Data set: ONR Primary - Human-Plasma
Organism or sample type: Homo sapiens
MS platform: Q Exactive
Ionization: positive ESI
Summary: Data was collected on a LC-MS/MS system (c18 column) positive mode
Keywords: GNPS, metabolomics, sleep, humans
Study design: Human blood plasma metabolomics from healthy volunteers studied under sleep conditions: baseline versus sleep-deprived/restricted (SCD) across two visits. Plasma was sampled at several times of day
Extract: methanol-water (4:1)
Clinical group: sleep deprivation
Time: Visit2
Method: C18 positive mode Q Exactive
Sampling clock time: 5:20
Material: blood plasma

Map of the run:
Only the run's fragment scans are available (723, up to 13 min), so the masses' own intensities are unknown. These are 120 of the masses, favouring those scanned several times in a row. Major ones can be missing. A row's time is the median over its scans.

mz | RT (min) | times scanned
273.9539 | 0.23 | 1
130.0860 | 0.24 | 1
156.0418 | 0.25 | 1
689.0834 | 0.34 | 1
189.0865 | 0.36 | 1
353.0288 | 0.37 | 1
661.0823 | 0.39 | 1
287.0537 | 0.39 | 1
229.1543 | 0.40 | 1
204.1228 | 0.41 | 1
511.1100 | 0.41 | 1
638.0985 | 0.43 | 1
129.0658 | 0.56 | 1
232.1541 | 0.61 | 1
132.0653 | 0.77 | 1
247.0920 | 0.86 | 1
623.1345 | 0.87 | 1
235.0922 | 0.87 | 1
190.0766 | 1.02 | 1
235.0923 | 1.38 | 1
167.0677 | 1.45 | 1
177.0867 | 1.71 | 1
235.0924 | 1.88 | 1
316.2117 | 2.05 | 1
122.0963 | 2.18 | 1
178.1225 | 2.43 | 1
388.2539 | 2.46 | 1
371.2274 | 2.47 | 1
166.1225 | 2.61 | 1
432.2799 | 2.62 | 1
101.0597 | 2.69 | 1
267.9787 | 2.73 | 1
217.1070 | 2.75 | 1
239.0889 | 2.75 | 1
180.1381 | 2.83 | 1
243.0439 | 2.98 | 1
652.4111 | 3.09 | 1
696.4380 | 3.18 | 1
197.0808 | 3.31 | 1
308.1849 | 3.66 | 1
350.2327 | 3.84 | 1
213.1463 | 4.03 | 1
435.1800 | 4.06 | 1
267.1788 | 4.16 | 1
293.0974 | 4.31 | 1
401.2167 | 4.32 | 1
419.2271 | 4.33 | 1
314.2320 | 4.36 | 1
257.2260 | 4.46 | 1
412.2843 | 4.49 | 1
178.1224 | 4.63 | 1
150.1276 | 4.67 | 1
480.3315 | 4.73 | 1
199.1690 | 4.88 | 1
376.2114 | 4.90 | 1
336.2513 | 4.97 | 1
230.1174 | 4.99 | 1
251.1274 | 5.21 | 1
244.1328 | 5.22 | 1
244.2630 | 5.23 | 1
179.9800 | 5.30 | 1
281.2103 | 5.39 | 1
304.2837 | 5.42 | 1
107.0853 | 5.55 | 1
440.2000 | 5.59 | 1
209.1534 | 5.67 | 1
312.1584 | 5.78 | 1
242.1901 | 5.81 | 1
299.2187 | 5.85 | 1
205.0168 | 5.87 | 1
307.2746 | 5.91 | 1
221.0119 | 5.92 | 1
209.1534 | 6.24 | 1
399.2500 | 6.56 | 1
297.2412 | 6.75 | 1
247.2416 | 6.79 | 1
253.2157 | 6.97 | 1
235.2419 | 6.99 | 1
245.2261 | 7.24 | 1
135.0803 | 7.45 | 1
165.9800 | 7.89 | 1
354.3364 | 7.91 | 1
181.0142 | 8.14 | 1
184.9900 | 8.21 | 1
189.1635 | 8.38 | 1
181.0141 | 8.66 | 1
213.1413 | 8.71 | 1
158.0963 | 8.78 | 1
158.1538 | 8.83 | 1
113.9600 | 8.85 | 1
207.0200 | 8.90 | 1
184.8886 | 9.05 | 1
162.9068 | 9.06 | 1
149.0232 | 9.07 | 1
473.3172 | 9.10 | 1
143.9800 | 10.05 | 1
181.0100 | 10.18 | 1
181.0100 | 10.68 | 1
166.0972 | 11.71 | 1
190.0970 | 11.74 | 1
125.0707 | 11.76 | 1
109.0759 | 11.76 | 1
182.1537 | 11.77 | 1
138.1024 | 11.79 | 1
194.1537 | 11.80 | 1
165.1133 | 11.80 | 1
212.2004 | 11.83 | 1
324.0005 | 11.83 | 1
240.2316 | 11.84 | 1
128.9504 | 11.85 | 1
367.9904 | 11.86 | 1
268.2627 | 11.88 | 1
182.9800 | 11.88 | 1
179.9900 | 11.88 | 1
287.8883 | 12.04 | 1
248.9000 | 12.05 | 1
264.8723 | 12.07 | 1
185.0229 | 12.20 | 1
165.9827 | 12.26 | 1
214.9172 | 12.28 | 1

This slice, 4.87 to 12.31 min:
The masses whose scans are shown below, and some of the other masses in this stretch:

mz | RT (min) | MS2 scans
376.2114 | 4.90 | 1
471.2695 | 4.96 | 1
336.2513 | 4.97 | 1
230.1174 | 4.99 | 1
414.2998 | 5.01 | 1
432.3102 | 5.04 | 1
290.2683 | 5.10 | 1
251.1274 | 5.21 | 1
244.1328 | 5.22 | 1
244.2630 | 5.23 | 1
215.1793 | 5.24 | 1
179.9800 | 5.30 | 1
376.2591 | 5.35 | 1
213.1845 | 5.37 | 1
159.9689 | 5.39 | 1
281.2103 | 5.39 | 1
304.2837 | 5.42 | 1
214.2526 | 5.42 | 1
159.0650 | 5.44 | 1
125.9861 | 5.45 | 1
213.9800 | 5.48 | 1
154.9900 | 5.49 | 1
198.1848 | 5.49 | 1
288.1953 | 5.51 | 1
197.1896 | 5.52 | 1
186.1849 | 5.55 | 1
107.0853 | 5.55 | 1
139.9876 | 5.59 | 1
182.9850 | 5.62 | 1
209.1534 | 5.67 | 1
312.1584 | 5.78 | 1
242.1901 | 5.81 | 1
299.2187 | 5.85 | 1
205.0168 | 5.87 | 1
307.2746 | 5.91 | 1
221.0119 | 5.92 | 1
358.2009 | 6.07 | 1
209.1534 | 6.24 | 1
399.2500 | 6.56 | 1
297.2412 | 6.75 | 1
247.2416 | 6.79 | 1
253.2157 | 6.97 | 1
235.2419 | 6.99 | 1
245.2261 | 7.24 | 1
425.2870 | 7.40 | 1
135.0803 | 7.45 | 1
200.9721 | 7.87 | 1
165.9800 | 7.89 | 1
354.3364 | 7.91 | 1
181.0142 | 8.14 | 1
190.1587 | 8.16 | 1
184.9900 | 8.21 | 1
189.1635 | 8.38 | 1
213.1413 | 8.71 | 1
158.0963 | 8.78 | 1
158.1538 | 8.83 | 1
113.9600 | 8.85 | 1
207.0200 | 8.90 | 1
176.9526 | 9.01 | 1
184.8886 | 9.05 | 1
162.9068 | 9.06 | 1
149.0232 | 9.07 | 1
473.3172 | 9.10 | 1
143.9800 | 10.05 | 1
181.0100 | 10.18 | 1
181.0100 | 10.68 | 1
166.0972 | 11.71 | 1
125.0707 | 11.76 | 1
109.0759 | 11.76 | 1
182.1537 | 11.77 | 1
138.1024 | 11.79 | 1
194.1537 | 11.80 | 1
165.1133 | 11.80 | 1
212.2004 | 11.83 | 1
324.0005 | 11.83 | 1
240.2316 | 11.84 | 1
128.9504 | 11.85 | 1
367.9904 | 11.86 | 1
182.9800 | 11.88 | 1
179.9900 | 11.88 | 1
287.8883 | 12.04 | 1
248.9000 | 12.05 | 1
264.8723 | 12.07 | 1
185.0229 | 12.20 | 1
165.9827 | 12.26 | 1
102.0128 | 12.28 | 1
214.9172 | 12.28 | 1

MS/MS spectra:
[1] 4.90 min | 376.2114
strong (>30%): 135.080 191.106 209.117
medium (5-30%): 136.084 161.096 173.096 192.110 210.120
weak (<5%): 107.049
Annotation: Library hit: Bisphenol A (2,3-dihydroxypropyl) glycidyl ether; C21H26O5; [M+NH4]+; c1cc(C(C)(C)c2ccc(OCC(O)CO)cc2)ccc1OCC1CO1.
Peaks: m/z 209.117 C12H17O3+ (*C(C)(C)c1ccc(OCC(O)CO)cc1); m/z 191.106 C12H15O2+ (*C(C)(C)c1ccc(OCC2CO2)cc1); m/z 173.096 C12H13O+; m/z 161.096 C11H13O+; m/z 135.080 C9H11O+

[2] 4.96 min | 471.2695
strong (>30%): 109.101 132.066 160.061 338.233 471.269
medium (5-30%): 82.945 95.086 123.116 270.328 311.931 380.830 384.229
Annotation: Fragments with one fitting formula: 160.061 C6H10NO4+, 132.066 C5H10NO3+, 123.116 C9H15+, 109.101 C8H13+, 95.086 C7H11+. Ranked ion formulas (unconfirmed): C23H39N2O8+, score 0.45. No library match.

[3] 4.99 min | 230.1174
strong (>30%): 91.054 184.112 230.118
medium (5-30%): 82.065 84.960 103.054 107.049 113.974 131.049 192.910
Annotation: Tentatively 2-(2-methylpyrrol-1-yl)-3-phenylpropanoic acid, Cc1cccn1C(Cc1ccccc1)C(=O)O (C14H15NO2, [M+H]+).
Possible structures for C14H15NO2 [M+H]+ (probability): 2-(2-methylpyrrol-1-yl)-3-phenylpropanoic acid, Cc1cccn1C(Cc1ccccc1)C(=O)O: 54%; Cc1ccn(C(Cc2ccccc2)C(=O)O)c1 (in silico): 3%; something else: 43%
Peaks: m/z 230.118 C14H16NO2+ precursor; m/z 184.112 C13H14N+ (CH2O2 lost); m/z 131.049 C9H7O+ (C5H9NO lost); m/z 107.049 C7H7O+; m/z 103.054 C8H7+; m/z 91.054 C7H7+; m/z 82.065 C5H8N+

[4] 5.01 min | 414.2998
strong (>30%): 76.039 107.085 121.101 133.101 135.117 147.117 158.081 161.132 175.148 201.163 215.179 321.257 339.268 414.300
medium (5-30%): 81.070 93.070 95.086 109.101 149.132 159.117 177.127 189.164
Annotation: Ion formula C26H40NO3+; adduct and structure open. Class: Steroids and steroid derivatives.
Peaks: m/z 414.300 C26H40NO3+ precursor; m/z 339.268 C24H35O+ (C2H5NO2 lost); m/z 321.257 C24H33+ (C2H7NO3 lost); m/z 215.179 C16H23+; m/z 201.163 C15H21+; m/z 189.164 C14H21+; m/z 177.127 C12H17O+; m/z 175.148 C13H19+; m/z 161.132 C12H17+; m/z 159.117 C12H15+; m/z 158.081 C7H12NO3+; m/z 149.132 C11H17+; m/z 147.117 C11H15+; m/z 135.117 C10H15+; m/z 133.101 C10H13+; m/z 121.101 C9H13+; m/z 109.101 C8H13+; m/z 107.085 C8H11+; m/z 95.086 C7H11+; m/z 93.070 C7H9+; m/z 81.070 C6H9+; m/z 76.039 C2H6NO2+

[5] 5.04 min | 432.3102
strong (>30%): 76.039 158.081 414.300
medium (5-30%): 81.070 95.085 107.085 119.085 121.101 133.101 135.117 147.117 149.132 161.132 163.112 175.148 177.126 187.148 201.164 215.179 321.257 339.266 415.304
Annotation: Ion formula C26H42NO4+; adduct and structure open.
Peaks: m/z 414.300 C26H40NO3+ (H2O lost); m/z 321.257 C24H33+; m/z 215.179 C16H23+; m/z 201.164 C15H21+; m/z 187.148 C14H19+; m/z 177.126 C12H17O+; m/z 175.148 C13H19+; m/z 163.112 C11H15O+; m/z 161.132 C12H17+; m/z 158.081 C7H12NO3+; m/z 149.132 C11H17+; m/z 147.117 C11H15+; m/z 135.117 C10H15+; m/z 133.101 C10H13+; m/z 121.101 C9H13+; m/z 119.085 C9H11+; m/z 107.085 C8H11+; m/z 95.085 C7H11+; m/z 81.070 C6H9+; m/z 76.039 C2H6NO2+

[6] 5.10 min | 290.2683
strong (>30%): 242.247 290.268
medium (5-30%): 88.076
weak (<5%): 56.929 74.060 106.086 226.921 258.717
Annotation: [M+H]+ of C16H35NO3; a weak lead is N,N-bis(2-hydroxyethyl)dodecan-1-amine oxide, CCCCCCCCCCCC[N+]([O-])(CCO)CCO or something close to it. Class: Organonitrogen compounds.
Peaks: m/z 290.268 C16H36NO3+ precursor; m/z 242.247 C15H32NO+ (CH4O2 lost); m/z 106.086 C4H12NO2+; m/z 88.076 C4H10NO+; m/z 74.060 C3H8NO+

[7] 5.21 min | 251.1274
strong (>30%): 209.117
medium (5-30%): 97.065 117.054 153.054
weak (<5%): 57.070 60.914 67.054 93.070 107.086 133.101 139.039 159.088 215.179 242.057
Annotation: Ion formula C14H19O4+; adduct and structure open.
Possible structures (probability): CCCCCc1oc(CCC(=O)O)c(C(=O)O)c1C as [M+H-H2O]+: 12%; (7-methoxy-2,2-dimethyl-3,4-dihydrochromen-6-yl) acetate, COc1cc2c(cc1OC(C)=O)CCC(C)(C)O2 as [M+H]+: 10%; something else: 78%
Peaks: m/z 209.117 C12H17O3+ (C2H2O lost); m/z 153.054 C8H9O3+ (C6H10O lost); m/z 139.039 C7H7O3+; m/z 117.054 C5H9O3+; m/z 97.065 C6H9O+

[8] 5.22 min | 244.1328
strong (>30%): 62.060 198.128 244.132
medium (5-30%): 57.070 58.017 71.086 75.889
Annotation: Ion C15H18NO2+, likely [M+H]+ of C15H17NO2; structure open.
Possible structures for C15H17NO2 [M+H]+ (probability): 3-methyl-2-(naphthalen-2-ylamino)butanoic acid, CC(C)C(Nc1ccc2ccccc2c1)C(=O)O: 47%; something else: 53%
Peaks: m/z 244.132 C15H18NO2+ precursor; m/z 198.128 C14H16N+ (CH2O2 lost); m/z 71.086 C5H11+; m/z 62.060 C2H8NO+; m/z 57.070 C4H9+

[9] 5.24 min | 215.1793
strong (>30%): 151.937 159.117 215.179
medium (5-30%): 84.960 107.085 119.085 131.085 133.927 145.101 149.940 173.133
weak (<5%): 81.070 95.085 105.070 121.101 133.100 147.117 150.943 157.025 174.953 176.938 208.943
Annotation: Ion formula C16H23+; adduct and structure open. A better scan would help confirm this.
Peaks: m/z 215.179 C16H23+ precursor; m/z 173.133 C13H17+ (C3H6 lost); m/z 159.117 C12H15+ (C4H8 lost); m/z 147.117 C11H15+ (C5H8 lost); m/z 145.101 C11H13+ (C5H10 lost); m/z 133.100 C10H13+ (C6H10 lost); m/z 131.085 C10H11+ (C6H12 lost); m/z 121.101 C9H13+ (C7H10 lost); m/z 119.085 C9H11+ (C7H12 lost); m/z 107.085 C8H11+; m/z 105.070 C8H9+; m/z 95.085 C7H11+; m/z 81.070 C6H9+

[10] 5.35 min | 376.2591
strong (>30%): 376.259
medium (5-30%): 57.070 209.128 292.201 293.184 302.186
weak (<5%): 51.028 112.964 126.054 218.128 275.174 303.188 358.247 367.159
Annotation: Likely CC(C)(C)C(=O)Nc1cc(NC(=O)C(C)(C)C)cc(NC(=O)C(C)(C)C)c1 (C21H33N3O3, [M+H]+). Class: Benzene and substituted derivatives.
Possible structures for C21H33N3O3 [M+H]+ (probability): CC(C)(C)C(=O)Nc1cc(NC(=O)C(C)(C)C)cc(NC(=O)C(C)(C)C)c1: 76%; something else: 24%
Peaks: m/z 376.259 C21H34N3O3+ precursor; m/z 302.186 C17H24N3O2+ (C4H10O lost); m/z 292.201 C16H26N3O2+ (*Nc1cc(NC(=O)C(C)(C)C)cc(NC(=O)C(C)(C)C)c1); m/z 275.174 C16H23N2O2+ (*c1cc(NC(=O)C(C)(C)C)cc(NC(=O)C(C)(C)C)c1); m/z 209.128 C11H17N2O2+; m/z 126.054 C6H8NO2+; m/z 57.070 C4H9+ (*C(C)(C)C)

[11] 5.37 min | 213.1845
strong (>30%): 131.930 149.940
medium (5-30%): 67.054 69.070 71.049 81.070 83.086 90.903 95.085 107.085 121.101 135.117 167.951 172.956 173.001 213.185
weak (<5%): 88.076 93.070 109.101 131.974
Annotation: Ion C13H25O2+, likely [M+H]+ of C13H24O2; structure open. Some main peaks are unassigned, so the spectrum may be mixed.

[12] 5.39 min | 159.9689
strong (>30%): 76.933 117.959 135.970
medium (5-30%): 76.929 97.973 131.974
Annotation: Likely inorganic or metal-containing ion.

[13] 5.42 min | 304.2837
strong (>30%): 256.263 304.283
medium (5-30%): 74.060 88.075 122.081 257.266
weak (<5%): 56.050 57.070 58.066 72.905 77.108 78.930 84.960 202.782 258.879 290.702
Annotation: [M+H]+ of C17H37NO3; a weak lead is N,N-bis(2-hydroxyethyl)tridecan-1-amine oxide, CCCCCCCCCCCCC[N+]([O-])(CCO)CCO or something close to it. Class: Organonitrogen compounds.
Peaks: m/z 304.283 C17H38NO3+ precursor; m/z 256.263 C16H34NO+ (CH4O2 lost); m/z 122.081 C4H12NO3+; m/z 88.075 C4H10NO+; m/z 74.060 C3H8NO+; m/z 58.066 C3H8N+; m/z 57.070 C4H9+; m/z 56.050 C3H6N+

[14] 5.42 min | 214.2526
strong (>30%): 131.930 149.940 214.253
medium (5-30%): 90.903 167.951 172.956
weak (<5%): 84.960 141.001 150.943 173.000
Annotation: Best ion formula, uncertain: C14H32N+. Some main peaks are unassigned, so the spectrum may be mixed.

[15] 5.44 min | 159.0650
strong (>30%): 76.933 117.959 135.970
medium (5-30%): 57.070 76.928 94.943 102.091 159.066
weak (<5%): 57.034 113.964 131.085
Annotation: Likely inorganic or metal-containing ion.

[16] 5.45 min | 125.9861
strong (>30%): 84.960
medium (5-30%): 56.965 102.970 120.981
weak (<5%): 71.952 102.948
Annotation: Likely calcium adduct ion: CaC3H4NO2+.

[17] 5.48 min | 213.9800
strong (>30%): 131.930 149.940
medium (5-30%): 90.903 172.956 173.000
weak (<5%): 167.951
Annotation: Likely inorganic or metal-containing ion.

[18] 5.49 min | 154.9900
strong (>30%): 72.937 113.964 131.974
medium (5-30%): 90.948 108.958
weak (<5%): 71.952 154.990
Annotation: Likely inorganic or metal-containing ion.

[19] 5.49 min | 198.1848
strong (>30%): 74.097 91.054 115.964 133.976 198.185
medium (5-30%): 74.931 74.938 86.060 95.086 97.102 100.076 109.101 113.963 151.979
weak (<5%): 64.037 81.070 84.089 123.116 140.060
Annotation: Ion formula C12H24NO+; adduct and structure open. A better scan would help confirm this. Some main peaks are unassigned, so the spectrum may be mixed.

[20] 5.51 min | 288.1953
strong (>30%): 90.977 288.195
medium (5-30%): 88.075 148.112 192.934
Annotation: Best ion formula, uncertain: C18H26NO2+. A better scan would help confirm this.

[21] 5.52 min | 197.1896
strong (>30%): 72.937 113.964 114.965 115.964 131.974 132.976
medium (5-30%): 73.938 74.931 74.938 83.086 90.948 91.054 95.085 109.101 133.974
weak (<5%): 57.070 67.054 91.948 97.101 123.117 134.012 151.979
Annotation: Best ion formula, uncertain: C13H25O+. This ion alone may not settle the call. Some main peaks are unassigned, so the spectrum may be mixed.

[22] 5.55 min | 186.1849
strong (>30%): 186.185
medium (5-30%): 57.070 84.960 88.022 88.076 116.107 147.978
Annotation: Ion formula C11H24NO+; adduct and structure open.

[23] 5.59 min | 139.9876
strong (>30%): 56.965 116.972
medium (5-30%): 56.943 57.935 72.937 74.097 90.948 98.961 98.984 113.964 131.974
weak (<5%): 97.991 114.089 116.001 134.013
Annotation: Likely inorganic or metal-containing ion.

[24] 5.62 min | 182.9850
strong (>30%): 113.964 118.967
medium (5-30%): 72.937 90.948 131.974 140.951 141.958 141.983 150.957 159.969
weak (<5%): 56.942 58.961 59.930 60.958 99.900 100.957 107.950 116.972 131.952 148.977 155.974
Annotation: Likely inorganic or metal-containing ion.

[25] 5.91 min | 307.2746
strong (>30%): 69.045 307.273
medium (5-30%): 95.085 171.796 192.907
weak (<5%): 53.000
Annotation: Ion C19H35N2O+, likely [M+H]+ of C19H34N2O; structure open. A better scan would help confirm this.
Possible structures for C19H34N2O [M+H]+ (probability): 16-imidazol-1-ylhexadecanal, O=CCCCCCCCCCCCCCCCn1ccnc1: 27%; something else: 73%
Peaks: m/z 307.273 C19H35N2O+ precursor; m/z 95.085 C7H11+; m/z 69.045 C3H5N2+

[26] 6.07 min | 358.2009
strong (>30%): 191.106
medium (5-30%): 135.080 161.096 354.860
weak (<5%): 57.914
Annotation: Likely Bisphenol A diglycidyl ether, CC(C)(c1ccc(OCC2CO2)cc1)c1ccc(OCC2CO2)cc1 (C21H24O4, [M+NH4]+). Class: Benzene and substituted derivatives.
Possible structures for C21H24O4 [M+NH4]+ (probability): Bisphenol A diglycidyl ether, CC(C)(c1ccc(OCC2CO2)cc1)c1ccc(OCC2CO2)cc1: 89%; something else: 11%
Peaks: m/z 191.106 C12H15O2+ (*C(C)(C)c1ccc(OCC2CO2)cc1); m/z 161.096 C11H13O+; m/z 135.080 C9H11O+

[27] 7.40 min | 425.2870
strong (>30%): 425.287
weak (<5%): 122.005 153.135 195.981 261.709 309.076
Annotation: Ion formula C22H42NaO6+; adduct and structure open. This ion alone may not settle the call.

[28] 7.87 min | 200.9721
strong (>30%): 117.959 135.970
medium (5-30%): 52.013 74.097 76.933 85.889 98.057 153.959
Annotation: Likely inorganic or metal-containing ion.

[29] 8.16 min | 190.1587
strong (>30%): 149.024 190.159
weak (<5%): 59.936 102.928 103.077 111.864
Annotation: Ion formula C13H20N+; adduct and structure open. A better scan would help confirm this.

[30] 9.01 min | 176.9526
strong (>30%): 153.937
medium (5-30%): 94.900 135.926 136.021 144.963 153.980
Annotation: Likely inorganic or metal-containing ion.

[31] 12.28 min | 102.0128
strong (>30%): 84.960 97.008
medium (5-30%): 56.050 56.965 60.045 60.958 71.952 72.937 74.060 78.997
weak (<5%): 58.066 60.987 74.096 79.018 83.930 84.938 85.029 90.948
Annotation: Likely inorganic or metal-containing ion.

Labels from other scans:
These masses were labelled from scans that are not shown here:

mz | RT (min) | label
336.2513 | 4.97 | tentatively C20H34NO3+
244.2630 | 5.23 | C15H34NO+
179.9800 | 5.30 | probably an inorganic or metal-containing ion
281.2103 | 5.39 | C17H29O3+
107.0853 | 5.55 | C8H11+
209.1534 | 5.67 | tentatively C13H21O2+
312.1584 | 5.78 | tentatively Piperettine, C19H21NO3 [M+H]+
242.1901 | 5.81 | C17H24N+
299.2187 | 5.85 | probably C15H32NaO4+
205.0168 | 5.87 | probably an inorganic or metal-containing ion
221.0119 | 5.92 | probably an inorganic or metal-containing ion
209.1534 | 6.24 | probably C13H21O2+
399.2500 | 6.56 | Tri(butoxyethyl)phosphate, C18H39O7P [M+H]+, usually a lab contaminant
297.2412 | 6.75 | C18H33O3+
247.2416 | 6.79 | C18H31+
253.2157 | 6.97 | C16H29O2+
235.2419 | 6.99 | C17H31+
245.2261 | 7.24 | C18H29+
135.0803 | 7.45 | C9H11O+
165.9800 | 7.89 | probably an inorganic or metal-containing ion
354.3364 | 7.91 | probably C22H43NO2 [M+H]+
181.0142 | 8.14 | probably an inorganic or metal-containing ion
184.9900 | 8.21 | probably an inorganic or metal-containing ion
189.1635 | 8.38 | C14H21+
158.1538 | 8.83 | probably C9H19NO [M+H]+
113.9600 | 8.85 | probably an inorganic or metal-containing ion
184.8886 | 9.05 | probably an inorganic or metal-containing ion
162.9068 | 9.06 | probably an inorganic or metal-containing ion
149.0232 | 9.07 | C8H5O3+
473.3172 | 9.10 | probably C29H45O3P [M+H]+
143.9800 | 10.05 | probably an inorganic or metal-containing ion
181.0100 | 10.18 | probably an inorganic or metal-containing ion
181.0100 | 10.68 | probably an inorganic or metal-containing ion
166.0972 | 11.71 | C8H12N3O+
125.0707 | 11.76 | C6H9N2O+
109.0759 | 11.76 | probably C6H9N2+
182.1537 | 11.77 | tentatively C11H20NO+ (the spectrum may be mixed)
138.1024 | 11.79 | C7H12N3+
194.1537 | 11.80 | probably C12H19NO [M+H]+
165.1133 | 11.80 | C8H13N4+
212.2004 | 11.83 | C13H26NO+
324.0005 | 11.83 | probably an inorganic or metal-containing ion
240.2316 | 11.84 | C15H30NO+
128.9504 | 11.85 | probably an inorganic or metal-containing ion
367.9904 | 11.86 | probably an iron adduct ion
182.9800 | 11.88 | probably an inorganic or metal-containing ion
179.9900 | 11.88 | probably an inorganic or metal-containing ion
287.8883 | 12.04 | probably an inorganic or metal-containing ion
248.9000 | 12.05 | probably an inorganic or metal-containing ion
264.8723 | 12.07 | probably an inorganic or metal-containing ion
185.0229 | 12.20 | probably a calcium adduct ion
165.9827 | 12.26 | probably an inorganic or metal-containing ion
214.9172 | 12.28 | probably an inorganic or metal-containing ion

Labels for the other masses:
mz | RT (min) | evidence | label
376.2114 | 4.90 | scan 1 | putatively Bisphenol A (2,3-dihydroxypropyl) glycidyl ether, C21H26O5 [M+NH4]+, usually a lab contaminant
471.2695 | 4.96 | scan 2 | unlabelled
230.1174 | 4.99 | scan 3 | tentatively 2-(2-methylpyrrol-1-yl)-3-phenylpropanoic acid, C14H15NO2 [M+H]+
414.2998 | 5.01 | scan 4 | C26H40NO3+
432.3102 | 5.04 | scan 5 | C26H42NO4+
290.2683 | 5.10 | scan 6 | tentatively N,N-bis(2-hydroxyethyl)dodecan-1-amine oxide or an isomer, C16H35NO3 [M+H]+, usually a lab contaminant
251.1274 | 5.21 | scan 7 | C14H19O4+
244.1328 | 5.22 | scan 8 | probably C15H17NO2 [M+H]+
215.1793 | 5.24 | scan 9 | probably C16H23+
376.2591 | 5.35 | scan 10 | likely CC(C)(C)C(=O)Nc1cc(NC(=O)C(C)(C)C)cc(NC(=O)C(C)(C)C)c1, C21H33N3O3 [M+H]+, usually a lab contaminant
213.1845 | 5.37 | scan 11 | probably C13H24O2 [M+H]+ (the spectrum may be mixed)
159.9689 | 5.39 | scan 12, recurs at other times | probably an inorganic or metal-containing ion (perhaps background, or a peak's tail)
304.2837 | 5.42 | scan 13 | tentatively N,N-bis(2-hydroxyethyl)tridecan-1-amine oxide or an isomer, C17H37NO3 [M+H]+, usually a lab contaminant
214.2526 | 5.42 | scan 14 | tentatively C14H32N+ (the spectrum may be mixed)
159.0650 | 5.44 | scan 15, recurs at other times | probably an inorganic or metal-containing ion (perhaps background, or a peak's tail)
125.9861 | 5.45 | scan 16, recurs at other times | probably a calcium adduct ion (perhaps background, or a peak's tail)
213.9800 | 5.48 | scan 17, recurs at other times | probably an inorganic or metal-containing ion (perhaps background, or a peak's tail)
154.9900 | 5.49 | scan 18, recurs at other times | probably an inorganic or metal-containing ion (perhaps background, or a peak's tail)
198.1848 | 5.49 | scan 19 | probably C12H24NO+ (the spectrum may be mixed)
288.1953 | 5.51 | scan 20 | tentatively C18H26NO2+
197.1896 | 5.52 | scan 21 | tentatively C13H25O+ (the spectrum may be mixed)
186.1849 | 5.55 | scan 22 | probably C11H24NO+
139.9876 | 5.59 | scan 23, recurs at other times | probably an inorganic or metal-containing ion (perhaps background, or a peak's tail)
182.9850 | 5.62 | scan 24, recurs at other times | probably an inorganic or metal-containing ion (perhaps background, or a peak's tail)
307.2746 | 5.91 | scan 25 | probably C19H34N2O [M+H]+
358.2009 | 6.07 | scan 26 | likely Bisphenol A diglycidyl ether, C21H24O4 [M+NH4]+, usually a lab contaminant
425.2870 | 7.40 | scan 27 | probably C22H42NaO6+
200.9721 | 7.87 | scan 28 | probably an inorganic or metal-containing ion
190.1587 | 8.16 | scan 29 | probably C13H20N+
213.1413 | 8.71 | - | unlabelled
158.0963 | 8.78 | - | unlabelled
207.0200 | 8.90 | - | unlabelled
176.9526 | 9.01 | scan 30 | probably an inorganic or metal-containing ion
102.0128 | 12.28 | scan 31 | probably an inorganic or metal-containing ion